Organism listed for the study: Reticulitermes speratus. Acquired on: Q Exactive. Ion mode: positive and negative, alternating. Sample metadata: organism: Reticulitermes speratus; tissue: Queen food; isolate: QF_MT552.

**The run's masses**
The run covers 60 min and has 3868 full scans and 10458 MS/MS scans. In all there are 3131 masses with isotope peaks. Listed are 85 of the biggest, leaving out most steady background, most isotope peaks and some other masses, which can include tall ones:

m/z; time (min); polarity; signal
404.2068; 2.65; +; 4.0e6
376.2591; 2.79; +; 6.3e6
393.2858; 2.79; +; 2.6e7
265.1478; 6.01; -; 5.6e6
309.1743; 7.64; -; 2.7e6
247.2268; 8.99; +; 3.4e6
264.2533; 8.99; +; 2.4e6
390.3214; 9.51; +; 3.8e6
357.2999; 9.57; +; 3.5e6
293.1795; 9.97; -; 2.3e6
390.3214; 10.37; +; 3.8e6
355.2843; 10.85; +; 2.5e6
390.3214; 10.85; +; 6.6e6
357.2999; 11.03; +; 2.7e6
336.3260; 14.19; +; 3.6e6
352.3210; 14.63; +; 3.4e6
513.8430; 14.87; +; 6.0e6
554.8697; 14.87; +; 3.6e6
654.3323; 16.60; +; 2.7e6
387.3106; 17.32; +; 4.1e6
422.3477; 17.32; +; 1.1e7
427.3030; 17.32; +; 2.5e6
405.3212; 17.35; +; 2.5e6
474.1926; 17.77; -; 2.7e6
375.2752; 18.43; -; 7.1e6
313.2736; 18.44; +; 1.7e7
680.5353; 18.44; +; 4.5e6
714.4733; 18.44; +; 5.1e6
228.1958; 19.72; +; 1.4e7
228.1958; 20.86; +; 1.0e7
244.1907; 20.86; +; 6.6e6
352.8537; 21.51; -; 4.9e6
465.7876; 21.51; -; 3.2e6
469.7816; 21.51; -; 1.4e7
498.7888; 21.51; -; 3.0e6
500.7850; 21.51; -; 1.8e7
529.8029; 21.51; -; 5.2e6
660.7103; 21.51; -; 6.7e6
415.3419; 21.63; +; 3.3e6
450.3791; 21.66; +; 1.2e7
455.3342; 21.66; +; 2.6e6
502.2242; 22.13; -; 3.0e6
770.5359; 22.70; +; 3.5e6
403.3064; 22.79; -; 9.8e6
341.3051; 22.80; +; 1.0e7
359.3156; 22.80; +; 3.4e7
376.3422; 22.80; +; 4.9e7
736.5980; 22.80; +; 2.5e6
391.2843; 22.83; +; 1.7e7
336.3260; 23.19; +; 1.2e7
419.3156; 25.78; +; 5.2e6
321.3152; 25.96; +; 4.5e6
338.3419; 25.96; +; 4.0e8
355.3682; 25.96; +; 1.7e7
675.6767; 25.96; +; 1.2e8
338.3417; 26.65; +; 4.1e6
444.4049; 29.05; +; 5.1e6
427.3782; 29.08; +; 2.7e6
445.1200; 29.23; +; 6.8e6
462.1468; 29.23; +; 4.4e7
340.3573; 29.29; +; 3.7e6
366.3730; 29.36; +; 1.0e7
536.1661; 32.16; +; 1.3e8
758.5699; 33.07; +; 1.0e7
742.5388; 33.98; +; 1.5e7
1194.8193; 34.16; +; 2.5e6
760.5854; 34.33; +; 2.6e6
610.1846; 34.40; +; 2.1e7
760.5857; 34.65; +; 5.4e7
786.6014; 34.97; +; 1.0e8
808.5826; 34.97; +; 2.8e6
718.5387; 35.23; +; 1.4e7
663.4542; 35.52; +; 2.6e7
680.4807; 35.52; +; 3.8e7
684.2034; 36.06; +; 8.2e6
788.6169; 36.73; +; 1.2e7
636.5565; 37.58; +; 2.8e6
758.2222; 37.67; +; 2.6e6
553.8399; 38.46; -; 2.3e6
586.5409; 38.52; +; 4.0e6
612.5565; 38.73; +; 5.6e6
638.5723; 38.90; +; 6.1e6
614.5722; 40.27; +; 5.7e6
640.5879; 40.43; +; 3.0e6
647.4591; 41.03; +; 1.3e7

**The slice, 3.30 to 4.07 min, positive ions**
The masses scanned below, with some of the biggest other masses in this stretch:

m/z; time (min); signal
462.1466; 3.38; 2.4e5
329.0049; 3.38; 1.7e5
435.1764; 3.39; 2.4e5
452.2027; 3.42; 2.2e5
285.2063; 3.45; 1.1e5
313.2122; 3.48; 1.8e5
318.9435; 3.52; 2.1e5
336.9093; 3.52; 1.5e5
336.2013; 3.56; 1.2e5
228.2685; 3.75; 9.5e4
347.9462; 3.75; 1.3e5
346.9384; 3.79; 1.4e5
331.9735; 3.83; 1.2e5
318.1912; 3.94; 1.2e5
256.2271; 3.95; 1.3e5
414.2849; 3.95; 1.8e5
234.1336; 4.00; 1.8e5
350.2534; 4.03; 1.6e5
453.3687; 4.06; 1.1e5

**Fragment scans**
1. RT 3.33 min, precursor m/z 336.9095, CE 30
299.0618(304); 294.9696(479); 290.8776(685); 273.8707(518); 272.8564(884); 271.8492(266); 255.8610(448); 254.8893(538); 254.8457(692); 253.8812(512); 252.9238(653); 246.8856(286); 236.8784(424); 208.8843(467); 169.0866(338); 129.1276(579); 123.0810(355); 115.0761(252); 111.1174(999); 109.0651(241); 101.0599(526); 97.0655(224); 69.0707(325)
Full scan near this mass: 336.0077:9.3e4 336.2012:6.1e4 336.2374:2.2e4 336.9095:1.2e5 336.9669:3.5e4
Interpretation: No confident formula. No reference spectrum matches. The spectrum may be mixed.

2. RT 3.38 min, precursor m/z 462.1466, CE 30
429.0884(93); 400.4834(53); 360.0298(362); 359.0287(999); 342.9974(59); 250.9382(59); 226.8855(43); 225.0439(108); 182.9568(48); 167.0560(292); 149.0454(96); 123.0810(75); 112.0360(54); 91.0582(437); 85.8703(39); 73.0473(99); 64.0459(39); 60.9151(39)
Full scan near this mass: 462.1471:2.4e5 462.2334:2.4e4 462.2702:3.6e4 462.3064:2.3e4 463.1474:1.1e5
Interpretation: Reads as siloxane background ion.

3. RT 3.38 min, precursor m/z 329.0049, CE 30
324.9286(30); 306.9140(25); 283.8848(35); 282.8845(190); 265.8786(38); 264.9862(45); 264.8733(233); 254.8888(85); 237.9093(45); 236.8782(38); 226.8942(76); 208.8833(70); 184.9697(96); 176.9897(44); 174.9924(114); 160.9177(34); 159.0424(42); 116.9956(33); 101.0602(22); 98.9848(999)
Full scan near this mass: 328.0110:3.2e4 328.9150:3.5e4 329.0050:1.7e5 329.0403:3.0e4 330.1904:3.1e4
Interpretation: Reads as inorganic or metal-containing ion.

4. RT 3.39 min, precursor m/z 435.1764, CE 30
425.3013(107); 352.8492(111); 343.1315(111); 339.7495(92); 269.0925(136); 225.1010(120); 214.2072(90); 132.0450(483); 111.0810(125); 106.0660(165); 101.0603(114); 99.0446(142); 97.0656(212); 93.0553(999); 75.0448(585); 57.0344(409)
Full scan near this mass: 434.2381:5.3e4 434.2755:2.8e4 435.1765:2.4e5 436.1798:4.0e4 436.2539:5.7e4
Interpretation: Assigned ions: 132.0450 C8H6NO+, 93.0553 C3H9O3+, 75.0448 C3H7O2+. Ion formula probably C21H27N2O8+.
Candidates for C21H26N2O8 [M+H]+, with the chance of each:
  O=C(Nc1ccc(Cc2ccc(NC(=O)OCC(O)CO)cc2)cc1)OCC(O)CO (in silico): 18%
  none of these: 82%

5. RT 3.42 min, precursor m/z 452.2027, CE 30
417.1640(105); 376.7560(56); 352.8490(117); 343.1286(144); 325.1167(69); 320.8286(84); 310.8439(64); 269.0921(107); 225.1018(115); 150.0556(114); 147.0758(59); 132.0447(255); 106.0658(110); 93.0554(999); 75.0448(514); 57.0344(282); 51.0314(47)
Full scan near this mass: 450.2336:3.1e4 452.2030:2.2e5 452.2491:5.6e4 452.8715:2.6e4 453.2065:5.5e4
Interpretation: Likely formula C21H26N2O8 ([M+NH4]+, ion C21H30N3O8+). Class: Benzene and substituted derivatives.
Candidates for C21H26N2O8 [M+NH4]+, with the chance of each:
  O=C(Nc1ccc(Cc2ccc(NC(=O)OCC(O)CO)cc2)cc1)OCC(O)CO (in silico): 21%
  O=C(Nc1ccc(Cc2ccc(NC(=O)OC(CO)CO)cc2)cc1)OC(CO)CO: 6%
  none of these: 73%

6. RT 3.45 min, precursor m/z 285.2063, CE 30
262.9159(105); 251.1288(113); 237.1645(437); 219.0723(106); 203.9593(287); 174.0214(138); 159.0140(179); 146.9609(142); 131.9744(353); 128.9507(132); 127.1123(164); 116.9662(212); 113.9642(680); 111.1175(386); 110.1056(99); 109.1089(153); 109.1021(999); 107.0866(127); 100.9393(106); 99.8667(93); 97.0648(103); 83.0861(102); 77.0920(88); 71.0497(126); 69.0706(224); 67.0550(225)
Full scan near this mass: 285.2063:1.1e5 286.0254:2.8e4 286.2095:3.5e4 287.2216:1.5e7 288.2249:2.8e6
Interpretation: No confident formula. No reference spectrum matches.

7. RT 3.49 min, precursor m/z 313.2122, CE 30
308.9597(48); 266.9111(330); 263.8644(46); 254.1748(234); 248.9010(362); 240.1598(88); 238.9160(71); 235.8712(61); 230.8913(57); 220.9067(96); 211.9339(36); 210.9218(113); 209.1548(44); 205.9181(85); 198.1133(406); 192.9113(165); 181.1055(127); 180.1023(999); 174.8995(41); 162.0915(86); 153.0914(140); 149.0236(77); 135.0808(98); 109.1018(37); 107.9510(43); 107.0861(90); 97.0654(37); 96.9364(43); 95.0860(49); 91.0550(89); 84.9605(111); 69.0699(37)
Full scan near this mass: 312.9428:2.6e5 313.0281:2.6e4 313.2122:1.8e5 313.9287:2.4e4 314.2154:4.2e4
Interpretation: Assigned product ions: 254.1748 C14H24NO3+, 198.1133 C10H16NO3+, 180.1023 C10H14NO2+. Ion formula C16H29N2O4+; adduct and structure open.

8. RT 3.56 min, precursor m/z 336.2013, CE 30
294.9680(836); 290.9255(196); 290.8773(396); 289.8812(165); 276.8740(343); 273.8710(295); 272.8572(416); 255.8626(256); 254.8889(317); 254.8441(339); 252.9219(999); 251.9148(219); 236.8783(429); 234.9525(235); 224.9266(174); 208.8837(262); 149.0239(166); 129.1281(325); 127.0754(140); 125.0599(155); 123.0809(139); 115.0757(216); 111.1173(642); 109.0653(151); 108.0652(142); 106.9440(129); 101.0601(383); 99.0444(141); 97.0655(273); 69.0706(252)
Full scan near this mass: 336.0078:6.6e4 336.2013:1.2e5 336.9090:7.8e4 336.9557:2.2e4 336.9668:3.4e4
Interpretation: Ion formula probably C15H30NO7+. This spectrum alone may not be enough to confirm it. Much of the strong signal is not assigned to this ion. The spectrum may be mixed.

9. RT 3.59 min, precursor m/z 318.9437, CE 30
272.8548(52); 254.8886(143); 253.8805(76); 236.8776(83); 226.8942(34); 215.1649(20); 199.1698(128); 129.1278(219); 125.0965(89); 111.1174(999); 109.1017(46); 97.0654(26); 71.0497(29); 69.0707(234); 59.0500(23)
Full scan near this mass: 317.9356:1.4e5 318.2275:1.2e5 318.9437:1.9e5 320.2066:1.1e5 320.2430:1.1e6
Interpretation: No confident formula. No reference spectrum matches. The spectrum may be mixed.

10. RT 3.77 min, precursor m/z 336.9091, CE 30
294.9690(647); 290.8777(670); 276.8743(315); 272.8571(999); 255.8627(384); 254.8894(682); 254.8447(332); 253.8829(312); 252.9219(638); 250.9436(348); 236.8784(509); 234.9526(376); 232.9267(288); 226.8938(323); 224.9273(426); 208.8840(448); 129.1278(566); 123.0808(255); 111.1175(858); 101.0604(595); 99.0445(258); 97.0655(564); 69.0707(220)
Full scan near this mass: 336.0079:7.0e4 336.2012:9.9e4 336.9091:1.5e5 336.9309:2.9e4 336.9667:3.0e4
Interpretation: Reads as inorganic or metal-containing ion. The spectrum may be mixed.

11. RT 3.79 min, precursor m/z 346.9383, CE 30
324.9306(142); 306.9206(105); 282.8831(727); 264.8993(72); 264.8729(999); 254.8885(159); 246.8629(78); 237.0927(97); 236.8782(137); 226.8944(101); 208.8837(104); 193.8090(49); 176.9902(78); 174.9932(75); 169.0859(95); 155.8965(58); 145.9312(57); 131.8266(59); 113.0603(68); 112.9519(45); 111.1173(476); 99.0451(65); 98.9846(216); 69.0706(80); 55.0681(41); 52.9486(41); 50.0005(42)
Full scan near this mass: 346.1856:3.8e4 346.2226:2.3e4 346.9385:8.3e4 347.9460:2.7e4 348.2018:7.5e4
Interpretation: No confident formula. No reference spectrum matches. The spectrum may be mixed.

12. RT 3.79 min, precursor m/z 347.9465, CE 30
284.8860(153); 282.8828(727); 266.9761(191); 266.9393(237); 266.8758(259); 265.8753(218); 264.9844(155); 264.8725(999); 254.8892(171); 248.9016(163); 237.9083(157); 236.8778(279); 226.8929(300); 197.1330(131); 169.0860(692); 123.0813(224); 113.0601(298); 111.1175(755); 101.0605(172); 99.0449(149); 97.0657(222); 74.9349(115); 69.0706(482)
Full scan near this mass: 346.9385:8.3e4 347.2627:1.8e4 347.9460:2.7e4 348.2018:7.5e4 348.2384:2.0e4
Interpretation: Reads as inorganic or metal-containing ion. This scan alone may not settle the call. The spectrum may be mixed.

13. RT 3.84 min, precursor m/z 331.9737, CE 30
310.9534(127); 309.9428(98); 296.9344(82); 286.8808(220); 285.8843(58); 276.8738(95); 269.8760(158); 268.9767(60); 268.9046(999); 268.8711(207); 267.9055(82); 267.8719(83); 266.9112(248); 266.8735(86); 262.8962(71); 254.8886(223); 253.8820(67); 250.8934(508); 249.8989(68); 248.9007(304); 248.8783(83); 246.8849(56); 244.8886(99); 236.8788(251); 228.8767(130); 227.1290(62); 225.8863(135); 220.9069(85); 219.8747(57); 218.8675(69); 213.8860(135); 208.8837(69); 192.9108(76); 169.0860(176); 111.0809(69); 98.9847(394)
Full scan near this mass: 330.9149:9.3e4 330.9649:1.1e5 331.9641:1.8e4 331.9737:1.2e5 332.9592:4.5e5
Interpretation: Reads as inorganic or metal-containing ion. The spectrum may be mixed.

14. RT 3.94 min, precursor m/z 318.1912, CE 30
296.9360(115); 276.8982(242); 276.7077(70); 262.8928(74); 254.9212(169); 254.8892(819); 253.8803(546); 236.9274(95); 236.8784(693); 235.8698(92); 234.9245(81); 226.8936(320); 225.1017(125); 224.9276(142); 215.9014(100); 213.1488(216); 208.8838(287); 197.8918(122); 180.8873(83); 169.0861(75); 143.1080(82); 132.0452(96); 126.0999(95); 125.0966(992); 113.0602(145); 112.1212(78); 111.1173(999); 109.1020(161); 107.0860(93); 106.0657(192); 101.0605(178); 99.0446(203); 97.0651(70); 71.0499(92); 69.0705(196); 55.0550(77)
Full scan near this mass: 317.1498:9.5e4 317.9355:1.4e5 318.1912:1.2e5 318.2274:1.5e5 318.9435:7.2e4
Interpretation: Ion formula probably C15H28NO6+. This spectrum alone may not be enough to confirm it. Much of the strong signal is not assigned to this ion. The spectrum may be mixed.

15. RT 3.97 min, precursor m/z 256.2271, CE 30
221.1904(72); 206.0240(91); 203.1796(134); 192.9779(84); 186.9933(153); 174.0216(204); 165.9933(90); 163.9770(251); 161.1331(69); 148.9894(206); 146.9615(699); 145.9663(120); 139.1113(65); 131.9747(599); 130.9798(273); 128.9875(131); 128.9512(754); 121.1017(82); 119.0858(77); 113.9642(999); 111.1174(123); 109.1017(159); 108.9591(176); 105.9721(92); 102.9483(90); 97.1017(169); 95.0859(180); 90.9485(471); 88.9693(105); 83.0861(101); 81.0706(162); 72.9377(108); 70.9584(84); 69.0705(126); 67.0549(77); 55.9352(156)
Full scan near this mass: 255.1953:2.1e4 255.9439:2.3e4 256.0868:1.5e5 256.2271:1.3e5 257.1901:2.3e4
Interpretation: Ion formula probably C15H30NO2+. This spectrum alone may not be enough to confirm it. Much of the strong signal is not assigned to this ion. The spectrum may be mixed.

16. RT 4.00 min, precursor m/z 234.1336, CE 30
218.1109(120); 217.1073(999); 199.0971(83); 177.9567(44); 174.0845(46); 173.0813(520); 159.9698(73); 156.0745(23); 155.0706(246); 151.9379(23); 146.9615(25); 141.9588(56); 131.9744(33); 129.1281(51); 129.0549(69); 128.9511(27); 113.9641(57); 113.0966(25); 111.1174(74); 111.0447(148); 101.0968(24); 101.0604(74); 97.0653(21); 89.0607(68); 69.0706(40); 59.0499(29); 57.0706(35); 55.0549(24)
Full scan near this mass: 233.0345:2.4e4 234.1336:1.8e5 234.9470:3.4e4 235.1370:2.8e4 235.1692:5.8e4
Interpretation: Ion formula C10H20NO5+; adduct and structure open.

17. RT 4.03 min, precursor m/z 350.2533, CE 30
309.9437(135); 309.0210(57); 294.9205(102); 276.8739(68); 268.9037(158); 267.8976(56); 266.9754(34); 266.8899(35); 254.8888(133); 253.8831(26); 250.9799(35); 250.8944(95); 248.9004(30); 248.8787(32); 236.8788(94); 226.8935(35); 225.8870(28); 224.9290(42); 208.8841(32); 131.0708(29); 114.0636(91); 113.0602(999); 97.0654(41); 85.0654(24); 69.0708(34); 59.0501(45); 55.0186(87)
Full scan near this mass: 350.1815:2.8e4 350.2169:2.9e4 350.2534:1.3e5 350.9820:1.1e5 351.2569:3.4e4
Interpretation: Candidate ion formulas, none certain: C17H36NO6+ 0.12. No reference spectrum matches. The spectrum may be mixed.

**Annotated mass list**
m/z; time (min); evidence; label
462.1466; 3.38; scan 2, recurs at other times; probably a siloxane background ion (perhaps background, or a peak's tail)
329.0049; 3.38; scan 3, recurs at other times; probably an inorganic or metal-containing ion (perhaps background, or a peak's tail)
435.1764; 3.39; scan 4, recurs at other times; tentatively C21H27N2O8+ (perhaps background, or a peak's tail)
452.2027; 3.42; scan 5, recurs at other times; probably C21H26N2O8 [M+NH4]+ (perhaps background, or a peak's tail)
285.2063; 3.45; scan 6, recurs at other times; unknown (perhaps background, or a peak's tail)
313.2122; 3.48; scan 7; C16H29N2O4+
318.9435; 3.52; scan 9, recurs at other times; unknown (perhaps background, or a peak's tail)
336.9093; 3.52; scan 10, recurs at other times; probably an inorganic or metal-containing ion (perhaps background, or a peak's tail)
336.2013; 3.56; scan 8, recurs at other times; tentatively C15H30NO7+ (the spectrum may be mixed) (perhaps background, or a peak's tail)
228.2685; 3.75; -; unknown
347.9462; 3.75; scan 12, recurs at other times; probably an inorganic or metal-containing ion (perhaps background, or a peak's tail)
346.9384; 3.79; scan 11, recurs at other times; unknown (perhaps background, or a peak's tail)
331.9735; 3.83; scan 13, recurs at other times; probably an inorganic or metal-containing ion (perhaps background, or a peak's tail)
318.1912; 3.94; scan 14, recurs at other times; tentatively C15H28NO6+ (the spectrum may be mixed) (perhaps background, or a peak's tail)
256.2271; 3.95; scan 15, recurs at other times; tentatively C15H30NO2+ (the spectrum may be mixed) (perhaps background, or a peak's tail)
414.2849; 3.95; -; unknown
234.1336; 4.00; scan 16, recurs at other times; C10H20NO5+ (perhaps background, or a peak's tail)
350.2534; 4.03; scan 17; unknown
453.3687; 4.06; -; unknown